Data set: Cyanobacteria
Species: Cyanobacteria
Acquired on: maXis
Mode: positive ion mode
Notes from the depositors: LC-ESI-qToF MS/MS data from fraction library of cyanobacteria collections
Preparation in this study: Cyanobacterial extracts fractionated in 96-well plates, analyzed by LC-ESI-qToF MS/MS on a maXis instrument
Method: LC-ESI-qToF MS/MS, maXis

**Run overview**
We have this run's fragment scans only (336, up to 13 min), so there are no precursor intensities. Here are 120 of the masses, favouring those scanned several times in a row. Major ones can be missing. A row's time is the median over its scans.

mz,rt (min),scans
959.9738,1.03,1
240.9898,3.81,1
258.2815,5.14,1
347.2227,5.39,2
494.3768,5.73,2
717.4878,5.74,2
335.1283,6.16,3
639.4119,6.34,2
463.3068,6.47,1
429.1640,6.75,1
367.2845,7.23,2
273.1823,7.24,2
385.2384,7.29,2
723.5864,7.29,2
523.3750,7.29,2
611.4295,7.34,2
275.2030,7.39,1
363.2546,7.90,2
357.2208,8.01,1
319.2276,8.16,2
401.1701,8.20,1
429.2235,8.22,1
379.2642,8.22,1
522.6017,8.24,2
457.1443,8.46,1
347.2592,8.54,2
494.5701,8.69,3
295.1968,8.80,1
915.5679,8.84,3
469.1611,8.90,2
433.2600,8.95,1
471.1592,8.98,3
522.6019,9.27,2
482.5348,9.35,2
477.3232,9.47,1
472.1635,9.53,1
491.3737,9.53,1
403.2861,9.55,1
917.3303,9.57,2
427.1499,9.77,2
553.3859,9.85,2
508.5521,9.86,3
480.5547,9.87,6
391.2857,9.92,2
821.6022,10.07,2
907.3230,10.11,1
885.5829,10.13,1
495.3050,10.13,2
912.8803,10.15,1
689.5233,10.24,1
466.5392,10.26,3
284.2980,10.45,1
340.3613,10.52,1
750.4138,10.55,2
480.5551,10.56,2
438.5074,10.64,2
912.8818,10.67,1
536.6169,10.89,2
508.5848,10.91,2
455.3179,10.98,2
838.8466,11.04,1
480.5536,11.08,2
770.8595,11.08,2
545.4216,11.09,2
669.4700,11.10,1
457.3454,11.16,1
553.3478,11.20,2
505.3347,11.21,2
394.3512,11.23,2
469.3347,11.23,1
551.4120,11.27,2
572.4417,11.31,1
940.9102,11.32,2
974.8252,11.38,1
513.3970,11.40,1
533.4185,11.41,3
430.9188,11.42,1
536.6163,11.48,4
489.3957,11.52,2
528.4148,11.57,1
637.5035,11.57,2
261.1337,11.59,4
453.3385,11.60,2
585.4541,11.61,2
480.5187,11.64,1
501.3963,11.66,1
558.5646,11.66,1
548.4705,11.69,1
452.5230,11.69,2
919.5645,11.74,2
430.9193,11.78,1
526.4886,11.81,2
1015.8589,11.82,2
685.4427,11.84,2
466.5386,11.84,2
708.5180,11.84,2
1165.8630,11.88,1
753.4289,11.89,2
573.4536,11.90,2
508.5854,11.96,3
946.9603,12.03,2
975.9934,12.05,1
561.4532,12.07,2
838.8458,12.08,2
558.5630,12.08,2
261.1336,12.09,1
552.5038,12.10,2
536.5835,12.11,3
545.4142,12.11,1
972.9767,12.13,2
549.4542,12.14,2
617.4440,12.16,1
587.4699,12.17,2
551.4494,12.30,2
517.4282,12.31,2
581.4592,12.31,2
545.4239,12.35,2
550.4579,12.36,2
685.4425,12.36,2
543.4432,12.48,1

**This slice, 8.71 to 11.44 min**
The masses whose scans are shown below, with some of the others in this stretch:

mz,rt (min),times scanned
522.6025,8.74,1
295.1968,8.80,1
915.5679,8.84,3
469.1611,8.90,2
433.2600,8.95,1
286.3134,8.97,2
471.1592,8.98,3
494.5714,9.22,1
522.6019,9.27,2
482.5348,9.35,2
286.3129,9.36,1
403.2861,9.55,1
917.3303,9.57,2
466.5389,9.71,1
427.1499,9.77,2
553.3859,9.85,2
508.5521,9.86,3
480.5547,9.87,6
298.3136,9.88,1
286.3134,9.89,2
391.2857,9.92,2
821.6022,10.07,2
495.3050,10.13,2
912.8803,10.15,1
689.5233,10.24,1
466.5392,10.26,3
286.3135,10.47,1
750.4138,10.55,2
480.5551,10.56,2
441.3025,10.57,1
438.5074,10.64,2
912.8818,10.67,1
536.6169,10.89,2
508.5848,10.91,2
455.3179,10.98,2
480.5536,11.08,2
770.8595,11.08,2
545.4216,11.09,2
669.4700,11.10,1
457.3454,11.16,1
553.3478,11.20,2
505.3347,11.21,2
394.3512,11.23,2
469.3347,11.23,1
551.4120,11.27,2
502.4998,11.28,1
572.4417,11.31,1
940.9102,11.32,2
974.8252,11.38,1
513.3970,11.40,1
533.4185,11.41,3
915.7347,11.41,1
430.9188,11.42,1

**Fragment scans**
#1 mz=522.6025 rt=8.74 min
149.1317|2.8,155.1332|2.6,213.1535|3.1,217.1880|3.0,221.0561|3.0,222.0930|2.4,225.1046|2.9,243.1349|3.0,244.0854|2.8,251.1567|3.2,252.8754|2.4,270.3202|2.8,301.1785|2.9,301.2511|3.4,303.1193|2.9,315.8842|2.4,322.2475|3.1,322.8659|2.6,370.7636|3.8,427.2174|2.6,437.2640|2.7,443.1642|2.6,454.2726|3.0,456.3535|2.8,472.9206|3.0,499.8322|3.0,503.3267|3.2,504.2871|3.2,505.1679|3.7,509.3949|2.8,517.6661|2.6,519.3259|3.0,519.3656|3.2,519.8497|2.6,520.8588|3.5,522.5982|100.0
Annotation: Tentative composition C36H76N+. This scan alone may not settle the call.

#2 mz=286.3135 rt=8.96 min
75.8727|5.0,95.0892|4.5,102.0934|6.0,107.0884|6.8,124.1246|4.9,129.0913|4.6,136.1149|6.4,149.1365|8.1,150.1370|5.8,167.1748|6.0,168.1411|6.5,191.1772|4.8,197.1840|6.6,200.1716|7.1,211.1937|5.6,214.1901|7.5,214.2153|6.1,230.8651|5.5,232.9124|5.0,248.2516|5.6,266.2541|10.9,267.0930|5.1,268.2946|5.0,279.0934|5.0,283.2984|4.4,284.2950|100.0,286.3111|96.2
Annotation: The ion is C18H40NO+. This scan alone may not settle the call.

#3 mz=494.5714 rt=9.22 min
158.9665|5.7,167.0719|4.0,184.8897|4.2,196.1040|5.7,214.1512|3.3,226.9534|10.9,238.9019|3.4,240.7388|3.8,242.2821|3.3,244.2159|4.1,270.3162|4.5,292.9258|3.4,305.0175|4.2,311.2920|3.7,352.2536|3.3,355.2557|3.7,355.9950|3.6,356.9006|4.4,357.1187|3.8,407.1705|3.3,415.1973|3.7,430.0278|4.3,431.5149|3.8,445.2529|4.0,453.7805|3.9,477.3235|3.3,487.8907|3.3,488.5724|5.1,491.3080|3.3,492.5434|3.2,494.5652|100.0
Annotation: Tentative composition C34H72N+. This scan alone may not settle the call.

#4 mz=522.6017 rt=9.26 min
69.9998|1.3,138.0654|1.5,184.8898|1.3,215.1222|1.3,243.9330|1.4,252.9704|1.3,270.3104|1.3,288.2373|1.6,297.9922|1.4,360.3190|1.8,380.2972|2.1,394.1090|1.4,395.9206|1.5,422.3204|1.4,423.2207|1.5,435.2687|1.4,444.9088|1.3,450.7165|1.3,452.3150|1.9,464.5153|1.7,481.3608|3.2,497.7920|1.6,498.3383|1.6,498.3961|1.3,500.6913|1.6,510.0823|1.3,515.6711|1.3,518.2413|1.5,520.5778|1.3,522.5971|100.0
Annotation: Tentative composition C36H76N+. This scan alone may not settle the call.

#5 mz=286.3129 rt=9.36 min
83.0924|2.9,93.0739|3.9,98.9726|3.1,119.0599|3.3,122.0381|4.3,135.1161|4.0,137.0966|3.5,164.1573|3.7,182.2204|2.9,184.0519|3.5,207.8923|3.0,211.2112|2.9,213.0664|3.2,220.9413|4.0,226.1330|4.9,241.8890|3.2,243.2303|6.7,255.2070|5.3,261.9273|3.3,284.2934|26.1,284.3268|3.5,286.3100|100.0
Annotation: The ion is C18H40NO+. This scan alone may not settle the call.

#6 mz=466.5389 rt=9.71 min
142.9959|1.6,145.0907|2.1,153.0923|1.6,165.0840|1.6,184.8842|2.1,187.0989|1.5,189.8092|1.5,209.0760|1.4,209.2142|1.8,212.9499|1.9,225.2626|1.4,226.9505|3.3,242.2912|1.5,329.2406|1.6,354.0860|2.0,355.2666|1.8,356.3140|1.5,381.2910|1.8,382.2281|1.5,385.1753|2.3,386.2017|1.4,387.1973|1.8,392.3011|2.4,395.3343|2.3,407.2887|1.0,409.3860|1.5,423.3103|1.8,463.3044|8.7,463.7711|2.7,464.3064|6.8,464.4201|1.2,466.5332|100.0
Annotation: Tentative composition C32H68N+. This scan alone may not settle the call.

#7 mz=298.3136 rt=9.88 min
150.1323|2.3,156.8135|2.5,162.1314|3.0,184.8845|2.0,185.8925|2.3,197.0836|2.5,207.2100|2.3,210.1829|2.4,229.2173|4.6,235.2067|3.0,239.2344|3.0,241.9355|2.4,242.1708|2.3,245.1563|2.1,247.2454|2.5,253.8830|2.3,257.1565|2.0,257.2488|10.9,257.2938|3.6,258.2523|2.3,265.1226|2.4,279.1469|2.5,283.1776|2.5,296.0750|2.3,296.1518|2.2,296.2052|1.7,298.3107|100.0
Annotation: Tentative composition C19H40NO+. This scan alone may not settle the call.

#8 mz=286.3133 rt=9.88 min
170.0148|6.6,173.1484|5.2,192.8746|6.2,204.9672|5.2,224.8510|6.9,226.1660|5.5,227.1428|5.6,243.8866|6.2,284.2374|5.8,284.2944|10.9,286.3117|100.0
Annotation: The ion is C18H40NO+. This scan alone may not settle the call.

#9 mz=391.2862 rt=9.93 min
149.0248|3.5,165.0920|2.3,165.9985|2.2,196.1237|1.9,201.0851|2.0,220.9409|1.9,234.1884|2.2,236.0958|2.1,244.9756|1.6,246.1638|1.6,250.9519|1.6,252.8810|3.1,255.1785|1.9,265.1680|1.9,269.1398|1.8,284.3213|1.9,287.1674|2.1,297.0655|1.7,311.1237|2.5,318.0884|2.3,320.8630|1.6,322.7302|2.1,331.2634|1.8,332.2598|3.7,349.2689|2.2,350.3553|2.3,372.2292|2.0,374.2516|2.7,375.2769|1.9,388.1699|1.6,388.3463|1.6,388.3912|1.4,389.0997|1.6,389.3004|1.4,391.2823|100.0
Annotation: Tentative composition C24H39O4+. This scan alone may not settle the call.

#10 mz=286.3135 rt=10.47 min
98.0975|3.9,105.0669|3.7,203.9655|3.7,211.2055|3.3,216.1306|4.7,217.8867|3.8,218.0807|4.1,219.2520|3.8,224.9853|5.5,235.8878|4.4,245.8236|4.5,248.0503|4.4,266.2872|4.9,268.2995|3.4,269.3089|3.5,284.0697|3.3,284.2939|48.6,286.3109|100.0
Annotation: The ion is C18H40NO+. This scan alone may not settle the call.

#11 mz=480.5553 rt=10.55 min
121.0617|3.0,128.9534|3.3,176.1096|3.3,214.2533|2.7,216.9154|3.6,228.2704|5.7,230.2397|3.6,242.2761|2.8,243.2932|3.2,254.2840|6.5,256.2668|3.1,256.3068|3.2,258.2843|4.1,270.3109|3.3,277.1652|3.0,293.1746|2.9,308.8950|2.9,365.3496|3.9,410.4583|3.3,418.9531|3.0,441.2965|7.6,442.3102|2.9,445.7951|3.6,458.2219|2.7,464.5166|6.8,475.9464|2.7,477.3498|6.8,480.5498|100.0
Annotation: Tentative composition C33H70N+. This scan alone may not settle the call.

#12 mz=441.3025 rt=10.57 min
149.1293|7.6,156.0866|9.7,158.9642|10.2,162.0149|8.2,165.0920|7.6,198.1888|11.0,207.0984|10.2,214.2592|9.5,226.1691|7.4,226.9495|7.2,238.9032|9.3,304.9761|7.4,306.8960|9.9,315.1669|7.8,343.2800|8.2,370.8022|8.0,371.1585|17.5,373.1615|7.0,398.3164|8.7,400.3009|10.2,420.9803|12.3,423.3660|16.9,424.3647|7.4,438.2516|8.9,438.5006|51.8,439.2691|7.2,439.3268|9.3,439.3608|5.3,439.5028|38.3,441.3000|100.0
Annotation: Tentative composition C26H42NaO4+. This scan alone may not settle the call. Much of the strong signal is not assigned to this ion.

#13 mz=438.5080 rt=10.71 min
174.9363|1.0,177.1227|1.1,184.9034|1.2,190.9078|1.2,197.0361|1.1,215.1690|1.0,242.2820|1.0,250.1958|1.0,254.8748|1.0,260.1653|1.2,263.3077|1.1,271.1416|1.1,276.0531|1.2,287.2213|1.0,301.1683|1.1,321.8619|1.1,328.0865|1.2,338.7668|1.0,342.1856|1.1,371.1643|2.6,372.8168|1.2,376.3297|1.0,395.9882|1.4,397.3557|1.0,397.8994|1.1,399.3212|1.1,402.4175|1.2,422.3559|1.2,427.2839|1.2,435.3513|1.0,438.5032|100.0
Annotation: Tentative composition C30H64N+. This scan alone may not settle the call.

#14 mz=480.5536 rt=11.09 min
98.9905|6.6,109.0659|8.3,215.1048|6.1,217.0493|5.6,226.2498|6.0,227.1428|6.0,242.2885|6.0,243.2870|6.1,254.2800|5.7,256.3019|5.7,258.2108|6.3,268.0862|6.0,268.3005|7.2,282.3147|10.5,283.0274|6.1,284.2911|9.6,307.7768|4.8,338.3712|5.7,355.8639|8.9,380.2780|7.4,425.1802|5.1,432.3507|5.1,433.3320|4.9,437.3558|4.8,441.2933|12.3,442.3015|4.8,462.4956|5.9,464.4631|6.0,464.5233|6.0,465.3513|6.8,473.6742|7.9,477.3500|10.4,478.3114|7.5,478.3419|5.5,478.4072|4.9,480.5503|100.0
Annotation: Tentative composition C33H70N+. This scan alone may not settle the call.

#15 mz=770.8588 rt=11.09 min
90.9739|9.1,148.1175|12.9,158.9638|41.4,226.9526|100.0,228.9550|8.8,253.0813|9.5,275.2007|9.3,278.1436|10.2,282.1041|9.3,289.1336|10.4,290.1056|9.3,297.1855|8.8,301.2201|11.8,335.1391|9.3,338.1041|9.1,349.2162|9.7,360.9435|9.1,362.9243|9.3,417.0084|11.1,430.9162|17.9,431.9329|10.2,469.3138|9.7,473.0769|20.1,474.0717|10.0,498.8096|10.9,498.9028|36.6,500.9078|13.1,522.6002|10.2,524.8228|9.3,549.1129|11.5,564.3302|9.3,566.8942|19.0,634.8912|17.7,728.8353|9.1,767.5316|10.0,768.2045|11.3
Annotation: Likely salt cluster ion: C11H7O18F6Na10+. This scan alone may not settle the call. (p = 0.72)

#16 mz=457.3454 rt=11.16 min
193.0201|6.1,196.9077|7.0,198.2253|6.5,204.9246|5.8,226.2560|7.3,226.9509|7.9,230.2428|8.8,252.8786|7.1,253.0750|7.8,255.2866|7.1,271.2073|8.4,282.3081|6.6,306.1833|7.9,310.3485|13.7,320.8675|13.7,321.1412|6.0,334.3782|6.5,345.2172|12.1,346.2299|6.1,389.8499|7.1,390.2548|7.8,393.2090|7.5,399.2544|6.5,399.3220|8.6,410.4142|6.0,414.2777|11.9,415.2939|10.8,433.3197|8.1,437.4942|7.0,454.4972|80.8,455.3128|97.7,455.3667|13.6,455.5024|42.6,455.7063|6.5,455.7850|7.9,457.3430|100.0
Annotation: Tentative composition C24H51NaO4P+. This scan alone may not settle the call. Much of the strong signal is not assigned to this ion.

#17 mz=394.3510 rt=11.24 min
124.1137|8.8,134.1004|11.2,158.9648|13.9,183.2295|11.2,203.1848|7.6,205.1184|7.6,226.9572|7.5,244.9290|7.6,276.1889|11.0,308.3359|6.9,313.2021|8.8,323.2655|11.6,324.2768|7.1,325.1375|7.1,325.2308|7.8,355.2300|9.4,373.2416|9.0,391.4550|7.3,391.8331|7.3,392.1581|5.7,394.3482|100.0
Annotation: Tentative composition C28H44N+. This scan alone may not settle the call.

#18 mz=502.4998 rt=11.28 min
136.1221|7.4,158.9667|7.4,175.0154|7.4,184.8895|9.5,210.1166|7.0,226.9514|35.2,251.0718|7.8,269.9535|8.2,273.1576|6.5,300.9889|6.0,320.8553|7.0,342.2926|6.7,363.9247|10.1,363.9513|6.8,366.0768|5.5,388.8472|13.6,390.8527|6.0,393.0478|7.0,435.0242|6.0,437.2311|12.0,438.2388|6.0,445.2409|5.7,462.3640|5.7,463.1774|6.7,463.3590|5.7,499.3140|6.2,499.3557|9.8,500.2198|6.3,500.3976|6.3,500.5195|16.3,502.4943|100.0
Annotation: Tentative composition C32H65NNaO+. Another ion of the same compound would help confirm this.

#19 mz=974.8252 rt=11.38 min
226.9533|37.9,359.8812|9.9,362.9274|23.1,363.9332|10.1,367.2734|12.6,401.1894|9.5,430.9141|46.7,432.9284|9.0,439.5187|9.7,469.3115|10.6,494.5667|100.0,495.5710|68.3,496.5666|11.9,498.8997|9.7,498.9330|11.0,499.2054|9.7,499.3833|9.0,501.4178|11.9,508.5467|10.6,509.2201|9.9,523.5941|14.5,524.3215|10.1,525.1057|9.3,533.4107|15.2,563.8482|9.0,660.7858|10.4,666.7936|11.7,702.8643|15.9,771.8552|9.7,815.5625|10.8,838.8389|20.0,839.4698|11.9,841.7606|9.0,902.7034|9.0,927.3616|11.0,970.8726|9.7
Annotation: Tentative composition C63H108NO6+. This scan alone may not settle the call. Much of the strong signal is not assigned to this ion.

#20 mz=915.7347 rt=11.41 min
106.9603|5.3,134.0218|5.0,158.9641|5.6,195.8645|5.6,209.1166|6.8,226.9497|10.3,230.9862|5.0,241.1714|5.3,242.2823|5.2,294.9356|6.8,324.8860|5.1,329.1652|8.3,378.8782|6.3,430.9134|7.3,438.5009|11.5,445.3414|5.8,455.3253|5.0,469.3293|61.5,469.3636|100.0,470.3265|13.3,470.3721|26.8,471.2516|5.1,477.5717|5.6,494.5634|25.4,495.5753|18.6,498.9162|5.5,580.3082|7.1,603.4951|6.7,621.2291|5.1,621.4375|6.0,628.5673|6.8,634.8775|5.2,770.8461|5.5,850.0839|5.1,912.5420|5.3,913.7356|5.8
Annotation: Tentative composition C58H100NaO6+. This scan alone may not settle the call. (p = 0.74)

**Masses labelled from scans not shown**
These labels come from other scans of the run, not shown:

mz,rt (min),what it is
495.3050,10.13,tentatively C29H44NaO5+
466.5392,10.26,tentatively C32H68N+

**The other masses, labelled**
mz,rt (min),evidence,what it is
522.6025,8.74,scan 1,tentatively C36H76N+
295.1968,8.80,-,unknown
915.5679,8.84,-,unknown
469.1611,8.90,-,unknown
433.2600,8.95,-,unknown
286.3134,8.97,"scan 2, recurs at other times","probably C18H40NO+ (perhaps background, or a peak's tail)"
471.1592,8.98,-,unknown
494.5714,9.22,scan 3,tentatively C34H72N+
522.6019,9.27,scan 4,tentatively C36H76N+
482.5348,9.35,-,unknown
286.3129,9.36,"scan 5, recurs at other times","probably C18H40NO+ (perhaps background, or a peak's tail)"
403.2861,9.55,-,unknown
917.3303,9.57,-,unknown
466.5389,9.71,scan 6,tentatively C32H68N+
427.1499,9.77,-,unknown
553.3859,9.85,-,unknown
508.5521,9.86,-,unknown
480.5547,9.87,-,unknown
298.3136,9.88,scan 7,tentatively C19H40NO+
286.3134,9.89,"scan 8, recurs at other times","probably C18H40NO+ (perhaps background, or a peak's tail)"
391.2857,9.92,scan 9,tentatively C24H39O4+
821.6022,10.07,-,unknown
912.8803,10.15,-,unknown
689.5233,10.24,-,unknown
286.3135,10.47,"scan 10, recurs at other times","probably C18H40NO+ (perhaps background, or a peak's tail)"
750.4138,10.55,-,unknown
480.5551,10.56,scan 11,tentatively C33H70N+
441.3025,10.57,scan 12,tentatively C26H42NaO4+ (the spectrum may be mixed)
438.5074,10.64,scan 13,tentatively C30H64N+
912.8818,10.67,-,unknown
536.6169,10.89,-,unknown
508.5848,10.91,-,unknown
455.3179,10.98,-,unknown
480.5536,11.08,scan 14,tentatively C33H70N+
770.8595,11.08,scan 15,probably a salt cluster ion
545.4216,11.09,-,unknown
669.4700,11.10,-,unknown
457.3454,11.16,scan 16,tentatively C24H51NaO4P+ (the spectrum may be mixed)
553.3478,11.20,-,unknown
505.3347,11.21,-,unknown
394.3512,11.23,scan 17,tentatively C28H44N+
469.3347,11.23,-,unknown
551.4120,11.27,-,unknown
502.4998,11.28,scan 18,tentatively C32H65NNaO+
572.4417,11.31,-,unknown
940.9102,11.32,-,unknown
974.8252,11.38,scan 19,tentatively C63H108NO6+ (the spectrum may be mixed)
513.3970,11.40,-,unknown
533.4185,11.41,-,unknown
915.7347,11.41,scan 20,tentatively C58H100NaO6+
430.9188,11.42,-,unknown